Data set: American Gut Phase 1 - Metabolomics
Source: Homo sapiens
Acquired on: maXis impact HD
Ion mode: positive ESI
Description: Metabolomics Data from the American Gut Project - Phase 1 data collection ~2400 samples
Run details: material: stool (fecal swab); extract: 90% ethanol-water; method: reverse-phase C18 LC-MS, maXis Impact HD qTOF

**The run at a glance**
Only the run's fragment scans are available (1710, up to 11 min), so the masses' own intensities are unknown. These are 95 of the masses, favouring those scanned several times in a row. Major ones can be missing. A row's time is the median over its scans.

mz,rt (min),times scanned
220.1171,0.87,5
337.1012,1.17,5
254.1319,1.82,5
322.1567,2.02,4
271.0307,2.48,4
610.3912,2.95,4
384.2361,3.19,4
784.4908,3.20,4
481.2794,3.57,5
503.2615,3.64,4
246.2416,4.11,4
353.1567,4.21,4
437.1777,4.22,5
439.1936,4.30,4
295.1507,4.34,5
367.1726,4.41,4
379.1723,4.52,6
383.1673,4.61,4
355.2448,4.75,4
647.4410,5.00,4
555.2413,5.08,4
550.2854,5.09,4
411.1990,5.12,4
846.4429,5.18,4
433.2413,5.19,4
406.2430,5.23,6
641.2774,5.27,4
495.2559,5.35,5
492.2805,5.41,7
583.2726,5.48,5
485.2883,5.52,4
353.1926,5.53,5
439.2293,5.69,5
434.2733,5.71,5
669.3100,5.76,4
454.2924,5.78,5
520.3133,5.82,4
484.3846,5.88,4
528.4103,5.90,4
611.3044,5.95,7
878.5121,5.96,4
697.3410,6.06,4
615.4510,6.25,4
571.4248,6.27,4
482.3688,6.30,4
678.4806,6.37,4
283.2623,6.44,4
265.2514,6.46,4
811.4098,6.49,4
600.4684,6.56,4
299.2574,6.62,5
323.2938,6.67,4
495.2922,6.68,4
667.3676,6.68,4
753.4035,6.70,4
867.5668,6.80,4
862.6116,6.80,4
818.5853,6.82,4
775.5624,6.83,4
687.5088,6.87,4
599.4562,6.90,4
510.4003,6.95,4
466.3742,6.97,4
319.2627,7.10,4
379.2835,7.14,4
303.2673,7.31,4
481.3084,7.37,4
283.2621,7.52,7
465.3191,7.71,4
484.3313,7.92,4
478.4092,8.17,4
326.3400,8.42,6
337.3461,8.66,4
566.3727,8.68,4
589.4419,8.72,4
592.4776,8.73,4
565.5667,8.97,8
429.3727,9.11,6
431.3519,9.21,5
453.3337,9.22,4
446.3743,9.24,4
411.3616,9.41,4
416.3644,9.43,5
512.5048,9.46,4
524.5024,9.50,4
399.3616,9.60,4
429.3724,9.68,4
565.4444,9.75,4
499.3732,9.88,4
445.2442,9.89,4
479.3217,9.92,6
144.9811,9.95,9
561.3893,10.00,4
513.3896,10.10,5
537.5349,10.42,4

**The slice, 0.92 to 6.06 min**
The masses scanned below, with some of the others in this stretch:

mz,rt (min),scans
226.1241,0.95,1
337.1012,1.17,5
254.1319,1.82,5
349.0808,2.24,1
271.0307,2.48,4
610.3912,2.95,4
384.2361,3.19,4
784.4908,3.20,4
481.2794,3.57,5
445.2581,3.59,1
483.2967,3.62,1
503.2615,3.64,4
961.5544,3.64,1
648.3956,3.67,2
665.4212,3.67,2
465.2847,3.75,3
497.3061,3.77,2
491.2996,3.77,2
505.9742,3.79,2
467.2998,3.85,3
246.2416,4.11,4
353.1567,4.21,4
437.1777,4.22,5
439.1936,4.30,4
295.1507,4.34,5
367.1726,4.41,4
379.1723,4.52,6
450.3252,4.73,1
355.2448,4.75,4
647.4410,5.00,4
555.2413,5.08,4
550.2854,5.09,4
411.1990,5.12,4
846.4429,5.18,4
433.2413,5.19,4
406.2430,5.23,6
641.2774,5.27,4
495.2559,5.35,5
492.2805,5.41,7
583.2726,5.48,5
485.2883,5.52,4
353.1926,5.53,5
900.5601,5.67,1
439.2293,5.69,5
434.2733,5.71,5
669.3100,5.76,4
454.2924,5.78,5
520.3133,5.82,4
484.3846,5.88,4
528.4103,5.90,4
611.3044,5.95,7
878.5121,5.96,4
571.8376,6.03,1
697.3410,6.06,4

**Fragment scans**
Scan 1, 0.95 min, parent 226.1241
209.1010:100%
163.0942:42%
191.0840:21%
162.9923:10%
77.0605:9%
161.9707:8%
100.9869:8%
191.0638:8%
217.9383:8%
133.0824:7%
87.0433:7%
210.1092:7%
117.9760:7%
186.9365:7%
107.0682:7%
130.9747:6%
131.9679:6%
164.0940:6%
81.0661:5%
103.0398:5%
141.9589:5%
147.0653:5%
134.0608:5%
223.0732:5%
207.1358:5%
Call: By mass alone: 77.0605 C3H9O2+. No formula scored well. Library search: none.

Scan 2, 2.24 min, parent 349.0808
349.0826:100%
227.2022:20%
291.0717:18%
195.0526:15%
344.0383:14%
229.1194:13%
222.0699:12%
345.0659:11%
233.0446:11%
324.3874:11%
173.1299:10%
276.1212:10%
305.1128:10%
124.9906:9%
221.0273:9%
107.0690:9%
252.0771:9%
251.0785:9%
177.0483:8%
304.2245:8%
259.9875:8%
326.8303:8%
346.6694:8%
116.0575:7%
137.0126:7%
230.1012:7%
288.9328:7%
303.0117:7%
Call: Probably not a sample metabolite as such: calcium adduct ion, CaC12H21O9+. This scan alone may not settle the call.

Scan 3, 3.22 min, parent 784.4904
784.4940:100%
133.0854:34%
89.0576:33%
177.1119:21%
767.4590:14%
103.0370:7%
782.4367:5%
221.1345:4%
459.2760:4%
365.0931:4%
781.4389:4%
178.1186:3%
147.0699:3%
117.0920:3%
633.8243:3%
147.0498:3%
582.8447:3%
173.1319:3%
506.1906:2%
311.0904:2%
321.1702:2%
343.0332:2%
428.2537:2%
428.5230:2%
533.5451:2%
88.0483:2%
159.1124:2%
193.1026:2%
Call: C34H70O18, seen as [M+NH4]+; assigned to HO-PEG17-OH, OCCOCCOCCOCCOCCOCCOCCOCCOCCOCCOCCOCCOCCOCCOCCOCCOCCO. Class: Organooxygen compounds.
Assigned peaks: 133.0854: C6H13O3+ (piece *CCOCCOCCO); 173.1319: C13H17+; 311.0904: C18H15O5+; 321.1702: C18H25O5+; 767.4590: C34H71O18+ loss of NH3; 784.4940: C34H74NO18+ precursor
Possible structures for C34H70O18 [M+NH4]+ (probability): HO-PEG17-OH, OCCOCCOCCOCCOCCOCCOCCOCCOCCOCCOCCOCCOCCOCCOCCOCCOCCO (0.94); none of these (0.06)

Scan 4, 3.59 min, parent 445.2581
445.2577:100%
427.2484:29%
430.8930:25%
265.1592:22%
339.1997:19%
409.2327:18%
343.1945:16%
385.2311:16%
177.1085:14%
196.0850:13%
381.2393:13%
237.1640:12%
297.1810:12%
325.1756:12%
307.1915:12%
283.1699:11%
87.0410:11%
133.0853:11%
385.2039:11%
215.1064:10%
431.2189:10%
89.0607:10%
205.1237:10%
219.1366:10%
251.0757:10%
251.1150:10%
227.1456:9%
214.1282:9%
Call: Ion formula probably C26H37O6+.

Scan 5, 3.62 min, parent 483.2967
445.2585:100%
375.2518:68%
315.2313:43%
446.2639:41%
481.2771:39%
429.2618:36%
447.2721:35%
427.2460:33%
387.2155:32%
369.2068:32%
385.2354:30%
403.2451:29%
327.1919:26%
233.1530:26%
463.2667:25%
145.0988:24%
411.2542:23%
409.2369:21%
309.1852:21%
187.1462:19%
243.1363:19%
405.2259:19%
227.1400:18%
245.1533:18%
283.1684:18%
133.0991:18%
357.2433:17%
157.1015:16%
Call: Likely formula C26H42O8 ([M+H]+, ion C26H43O8+). This scan alone may not settle the call.
Assigned peaks: 157.1015: C12H13+; 233.1530: C15H21O2+; 243.1363: C16H19O2+; 245.1533: C16H21O2+; 315.2313: C21H31O2+; 357.2433: C23H33O3+; 369.2068: C23H29O4+; 375.2518: C23H35O4+; 385.2354: C24H33O4+; 387.2155: C23H31O5+; 403.2451: C24H35O5+; 405.2259: C23H33O6+; 411.2542: C26H35O4+; 429.2618: C26H37O5+ loss of 3 H2O; 447.2721: C26H39O6+ loss of 2 H2O

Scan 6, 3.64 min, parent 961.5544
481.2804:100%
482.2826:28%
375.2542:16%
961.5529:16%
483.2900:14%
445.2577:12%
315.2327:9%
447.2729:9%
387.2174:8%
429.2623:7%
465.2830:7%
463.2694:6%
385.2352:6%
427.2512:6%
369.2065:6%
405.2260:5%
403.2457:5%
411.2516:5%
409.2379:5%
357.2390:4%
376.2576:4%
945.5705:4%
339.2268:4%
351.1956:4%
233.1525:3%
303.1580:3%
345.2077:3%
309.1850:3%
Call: Ion formula probably C52H81O16+.
Assigned peaks: 315.2327: C21H31O2+; 369.2065: C23H29O4+; 375.2542: C23H35O4+; 385.2352: C24H33O4+; 387.2174: C23H31O5+; 403.2457: C24H35O5+; 405.2260: C23H33O6+; 409.2379: C26H33O4+; 411.2516: C26H35O4+; 427.2512: C19H39O10+; 429.2623: C26H37O5+; 445.2577: C26H37O6+; 447.2729: C26H39O6+; 463.2694: C26H39O7+; 465.2830: C26H41O7+; 481.2804: C26H41O8+; 483.2900: C33H39O3+; 961.5529: C52H81O16+ precursor

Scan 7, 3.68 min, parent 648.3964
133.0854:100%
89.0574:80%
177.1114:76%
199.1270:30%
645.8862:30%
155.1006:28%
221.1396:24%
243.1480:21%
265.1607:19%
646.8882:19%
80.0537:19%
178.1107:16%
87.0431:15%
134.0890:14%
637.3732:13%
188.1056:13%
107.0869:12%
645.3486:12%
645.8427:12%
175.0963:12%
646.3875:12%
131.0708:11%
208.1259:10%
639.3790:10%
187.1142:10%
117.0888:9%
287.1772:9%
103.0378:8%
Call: Ion formula probably C32H58NO12+. This scan alone may not settle the call.

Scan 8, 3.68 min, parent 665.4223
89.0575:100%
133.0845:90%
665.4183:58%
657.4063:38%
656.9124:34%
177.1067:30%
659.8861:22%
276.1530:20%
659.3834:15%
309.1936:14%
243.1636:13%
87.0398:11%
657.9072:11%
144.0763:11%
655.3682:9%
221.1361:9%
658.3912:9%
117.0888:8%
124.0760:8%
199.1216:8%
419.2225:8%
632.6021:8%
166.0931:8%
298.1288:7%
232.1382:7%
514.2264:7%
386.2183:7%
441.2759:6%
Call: Ion formula probably C32H66KO11+. This scan alone may not settle the call. Some main peaks are unassigned, so the spectrum may be mixed.

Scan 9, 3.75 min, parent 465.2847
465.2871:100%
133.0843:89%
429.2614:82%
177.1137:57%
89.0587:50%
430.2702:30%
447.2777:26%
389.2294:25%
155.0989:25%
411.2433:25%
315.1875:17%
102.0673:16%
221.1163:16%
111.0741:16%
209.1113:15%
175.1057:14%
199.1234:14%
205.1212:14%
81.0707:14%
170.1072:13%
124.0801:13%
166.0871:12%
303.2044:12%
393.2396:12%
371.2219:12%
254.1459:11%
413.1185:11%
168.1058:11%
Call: Ion formula probably C26H41O7+.

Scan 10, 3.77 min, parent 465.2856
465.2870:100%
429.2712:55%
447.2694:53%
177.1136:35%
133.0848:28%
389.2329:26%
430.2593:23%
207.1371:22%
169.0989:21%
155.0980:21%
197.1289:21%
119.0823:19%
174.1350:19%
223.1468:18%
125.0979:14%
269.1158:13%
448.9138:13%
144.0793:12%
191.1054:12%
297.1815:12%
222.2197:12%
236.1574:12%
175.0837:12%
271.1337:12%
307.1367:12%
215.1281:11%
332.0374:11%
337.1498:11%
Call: Ion formula probably C26H41O7+. This scan alone may not settle the call.

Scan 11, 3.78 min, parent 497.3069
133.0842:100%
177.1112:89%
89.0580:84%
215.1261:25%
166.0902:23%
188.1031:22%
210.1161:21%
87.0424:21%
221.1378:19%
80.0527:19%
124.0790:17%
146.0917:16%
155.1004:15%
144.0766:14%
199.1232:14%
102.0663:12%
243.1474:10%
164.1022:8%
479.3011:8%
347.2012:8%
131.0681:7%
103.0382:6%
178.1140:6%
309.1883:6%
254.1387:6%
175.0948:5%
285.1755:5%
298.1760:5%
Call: By mass alone: 146.0917 C5H12N3O2+, 103.0382 C4H7O3+. No formula scored well. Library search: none.

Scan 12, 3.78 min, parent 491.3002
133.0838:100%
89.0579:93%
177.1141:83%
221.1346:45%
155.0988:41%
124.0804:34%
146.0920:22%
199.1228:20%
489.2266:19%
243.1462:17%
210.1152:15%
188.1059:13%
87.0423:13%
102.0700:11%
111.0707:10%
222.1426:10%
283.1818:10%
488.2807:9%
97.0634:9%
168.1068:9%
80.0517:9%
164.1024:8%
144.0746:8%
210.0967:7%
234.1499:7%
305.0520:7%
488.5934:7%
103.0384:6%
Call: Ion formula probably C28H43O7+. Another ion of the same compound would help confirm this. Some main peaks are unassigned, so the spectrum may be mixed.

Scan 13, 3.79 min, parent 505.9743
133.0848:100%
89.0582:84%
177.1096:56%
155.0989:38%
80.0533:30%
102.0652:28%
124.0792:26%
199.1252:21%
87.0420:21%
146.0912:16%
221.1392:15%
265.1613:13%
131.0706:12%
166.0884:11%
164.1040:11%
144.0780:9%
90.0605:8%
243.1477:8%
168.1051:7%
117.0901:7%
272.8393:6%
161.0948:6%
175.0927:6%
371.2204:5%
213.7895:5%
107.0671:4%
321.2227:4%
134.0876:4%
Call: By mass alone: 146.0912 C5H12N3O2+, 131.0706 C6H11O3+, 102.0652 C3H8N3O+. No formula scored well. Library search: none.

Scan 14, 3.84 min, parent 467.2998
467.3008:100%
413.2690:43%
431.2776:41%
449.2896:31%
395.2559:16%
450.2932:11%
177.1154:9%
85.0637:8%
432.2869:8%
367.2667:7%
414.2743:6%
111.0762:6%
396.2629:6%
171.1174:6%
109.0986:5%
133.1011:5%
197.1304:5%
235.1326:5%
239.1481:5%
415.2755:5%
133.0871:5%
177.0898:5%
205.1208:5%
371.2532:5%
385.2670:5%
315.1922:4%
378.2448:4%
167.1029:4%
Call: The ion is C26H43O7+. Class: Steroids and steroid derivatives.
Assigned peaks: 85.0637: C5H9O+; 133.1011: C10H13+; 171.1174: C13H15+; 177.0898: C11H13O2+; 205.1208: C13H17O2+; 235.1326: C14H19O3+; 239.1481: C10H23O6+; 367.2667: C18H39O7+; 395.2559: C26H35O3+; 396.2629: C26H36O3+•; 413.2690: C26H37O4+ loss of 3 H2O; 431.2776: C26H39O5+ loss of 2 H2O; 432.2869: C26H40O5+•; 449.2896: C26H41O6+ loss of H2O; 467.3008: C26H43O7+ precursor

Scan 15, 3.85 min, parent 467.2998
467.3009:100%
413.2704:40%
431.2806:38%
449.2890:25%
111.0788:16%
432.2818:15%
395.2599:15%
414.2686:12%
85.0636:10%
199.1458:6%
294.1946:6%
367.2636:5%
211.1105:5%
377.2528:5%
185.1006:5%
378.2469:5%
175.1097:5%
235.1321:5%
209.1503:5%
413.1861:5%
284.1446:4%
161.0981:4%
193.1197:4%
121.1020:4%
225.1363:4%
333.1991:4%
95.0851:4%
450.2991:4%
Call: Ion formula probably C26H43O7+. This scan alone may not settle the call.
Assigned peaks: 85.0636: C5H9O+; 95.0851: C7H11+; 211.1105: C15H15O+; 235.1321: C14H19O3+; 367.2636: C25H35O2+; 377.2528: C19H37O7+ loss of C7H6; 413.2704: C26H37O4+ loss of 3 H2O; 431.2806: C26H39O5+ loss of 2 H2O; 449.2890: C26H41O6+ loss of H2O; 467.3009: C26H43O7+ precursor

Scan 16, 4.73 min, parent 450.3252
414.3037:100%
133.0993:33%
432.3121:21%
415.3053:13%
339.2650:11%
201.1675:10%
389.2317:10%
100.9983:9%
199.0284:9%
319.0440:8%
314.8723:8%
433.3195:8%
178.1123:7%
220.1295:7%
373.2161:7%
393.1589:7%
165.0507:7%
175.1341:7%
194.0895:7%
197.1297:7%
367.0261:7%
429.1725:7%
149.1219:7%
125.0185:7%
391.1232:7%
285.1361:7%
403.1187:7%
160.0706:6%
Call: Losses from the precursor: H2O to 432.3121, 2 H2O to 414.3037. No formula scored well. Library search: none.

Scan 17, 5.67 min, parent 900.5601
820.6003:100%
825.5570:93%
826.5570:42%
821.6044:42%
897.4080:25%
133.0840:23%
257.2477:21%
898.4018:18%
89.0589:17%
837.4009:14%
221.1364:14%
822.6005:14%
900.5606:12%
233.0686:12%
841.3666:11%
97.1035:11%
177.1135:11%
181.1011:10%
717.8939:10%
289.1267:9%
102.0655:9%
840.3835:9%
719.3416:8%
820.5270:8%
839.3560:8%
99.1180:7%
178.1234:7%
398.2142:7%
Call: Losses from the precursor: C2H2O3 to 826.5570. By mass alone: 102.0655 C3H8N3O+, 89.0589 C4H9O2+. Often a marker: 89.0589 (polyethylene glycol unit); isomers are possible. No formula scored well. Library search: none.

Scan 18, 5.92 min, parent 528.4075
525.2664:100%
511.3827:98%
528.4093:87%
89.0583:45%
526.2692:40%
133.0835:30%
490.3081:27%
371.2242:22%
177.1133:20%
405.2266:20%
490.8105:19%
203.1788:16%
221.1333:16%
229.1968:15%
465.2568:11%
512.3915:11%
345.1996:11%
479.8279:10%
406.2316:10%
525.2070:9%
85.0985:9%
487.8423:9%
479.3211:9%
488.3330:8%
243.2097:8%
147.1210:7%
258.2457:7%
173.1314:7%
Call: Ion formula probably C26H58NO9+. This scan alone may not settle the call.

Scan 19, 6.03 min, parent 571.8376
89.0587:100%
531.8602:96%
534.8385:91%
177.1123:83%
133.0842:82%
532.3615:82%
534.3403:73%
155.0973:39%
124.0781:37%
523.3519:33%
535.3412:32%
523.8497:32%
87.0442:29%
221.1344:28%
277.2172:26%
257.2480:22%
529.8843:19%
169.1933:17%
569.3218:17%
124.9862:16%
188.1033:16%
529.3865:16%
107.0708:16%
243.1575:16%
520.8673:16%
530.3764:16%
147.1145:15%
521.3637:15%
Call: By mass alone: 107.0708 C4H11O3+, 89.0587 C4H9O2+, 87.0442 C4H7O2+. Often a marker: 89.0587 (polyethylene glycol unit); isomers are possible. No formula scored well. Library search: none.

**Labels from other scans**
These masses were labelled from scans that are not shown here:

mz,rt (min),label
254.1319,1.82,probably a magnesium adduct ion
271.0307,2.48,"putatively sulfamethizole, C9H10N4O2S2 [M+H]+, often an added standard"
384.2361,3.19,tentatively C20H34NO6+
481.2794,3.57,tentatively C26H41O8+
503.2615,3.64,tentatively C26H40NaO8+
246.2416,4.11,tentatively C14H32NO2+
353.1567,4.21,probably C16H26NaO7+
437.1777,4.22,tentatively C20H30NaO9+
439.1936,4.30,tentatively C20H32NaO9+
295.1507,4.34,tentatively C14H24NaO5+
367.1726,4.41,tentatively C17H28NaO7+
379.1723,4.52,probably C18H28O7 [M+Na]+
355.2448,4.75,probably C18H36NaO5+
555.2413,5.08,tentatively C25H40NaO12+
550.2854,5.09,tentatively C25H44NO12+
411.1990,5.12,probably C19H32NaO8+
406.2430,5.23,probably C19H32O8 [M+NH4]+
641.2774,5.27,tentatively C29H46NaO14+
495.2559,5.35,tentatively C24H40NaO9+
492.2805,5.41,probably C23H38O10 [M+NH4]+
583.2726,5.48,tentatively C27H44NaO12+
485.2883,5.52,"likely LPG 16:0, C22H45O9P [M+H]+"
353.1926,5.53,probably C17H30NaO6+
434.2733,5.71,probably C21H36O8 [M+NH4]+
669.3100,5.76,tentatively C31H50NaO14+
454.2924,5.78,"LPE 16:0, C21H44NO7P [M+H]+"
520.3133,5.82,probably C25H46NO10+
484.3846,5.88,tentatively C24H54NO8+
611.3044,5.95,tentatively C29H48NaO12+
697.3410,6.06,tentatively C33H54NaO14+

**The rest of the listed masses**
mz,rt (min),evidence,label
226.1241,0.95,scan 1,unlabelled
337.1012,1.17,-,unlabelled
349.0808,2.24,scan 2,probably a calcium adduct ion
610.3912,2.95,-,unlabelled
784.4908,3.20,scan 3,"HO-PEG17-OH, C34H70O18 [M+NH4]+, usually a lab contaminant"
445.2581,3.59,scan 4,tentatively C26H37O6+
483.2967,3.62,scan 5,probably C26H42O8 [M+H]+
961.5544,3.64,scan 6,tentatively C52H81O16+
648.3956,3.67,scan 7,"tentatively C32H58NO12+, in a PEG-type series, so probably a contaminant"
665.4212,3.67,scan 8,"tentatively C32H66KO11+ (the spectrum may be mixed), in a PEG-type series, so probably a contaminant"
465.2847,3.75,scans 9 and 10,tentatively C26H41O7+
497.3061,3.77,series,"likely an ethoxylated polymer, in a series 44.026 Da apart in neutral mass"
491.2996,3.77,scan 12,"tentatively C28H43O7+ (the spectrum may be mixed), in a PEG-type series, so probably a contaminant"
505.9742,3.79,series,"likely an ethoxylated polymer, in a series 44.026 Da apart in neutral mass"
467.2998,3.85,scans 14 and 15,C26H43O7+
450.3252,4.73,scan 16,unlabelled
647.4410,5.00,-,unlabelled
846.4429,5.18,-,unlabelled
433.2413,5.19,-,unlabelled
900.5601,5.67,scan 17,unlabelled
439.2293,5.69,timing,probably [M+Na]+ of the molecule that gives 434.2733 (C21H36O8)
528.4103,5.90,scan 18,tentatively C26H58NO9+
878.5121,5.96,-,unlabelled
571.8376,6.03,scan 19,unlabelled

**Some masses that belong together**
- At 5.71 min, 2 masses probably come from one molecule, C21H36O8: 434.2733 [M+NH4]+ and 439.2293 [M+Na]+.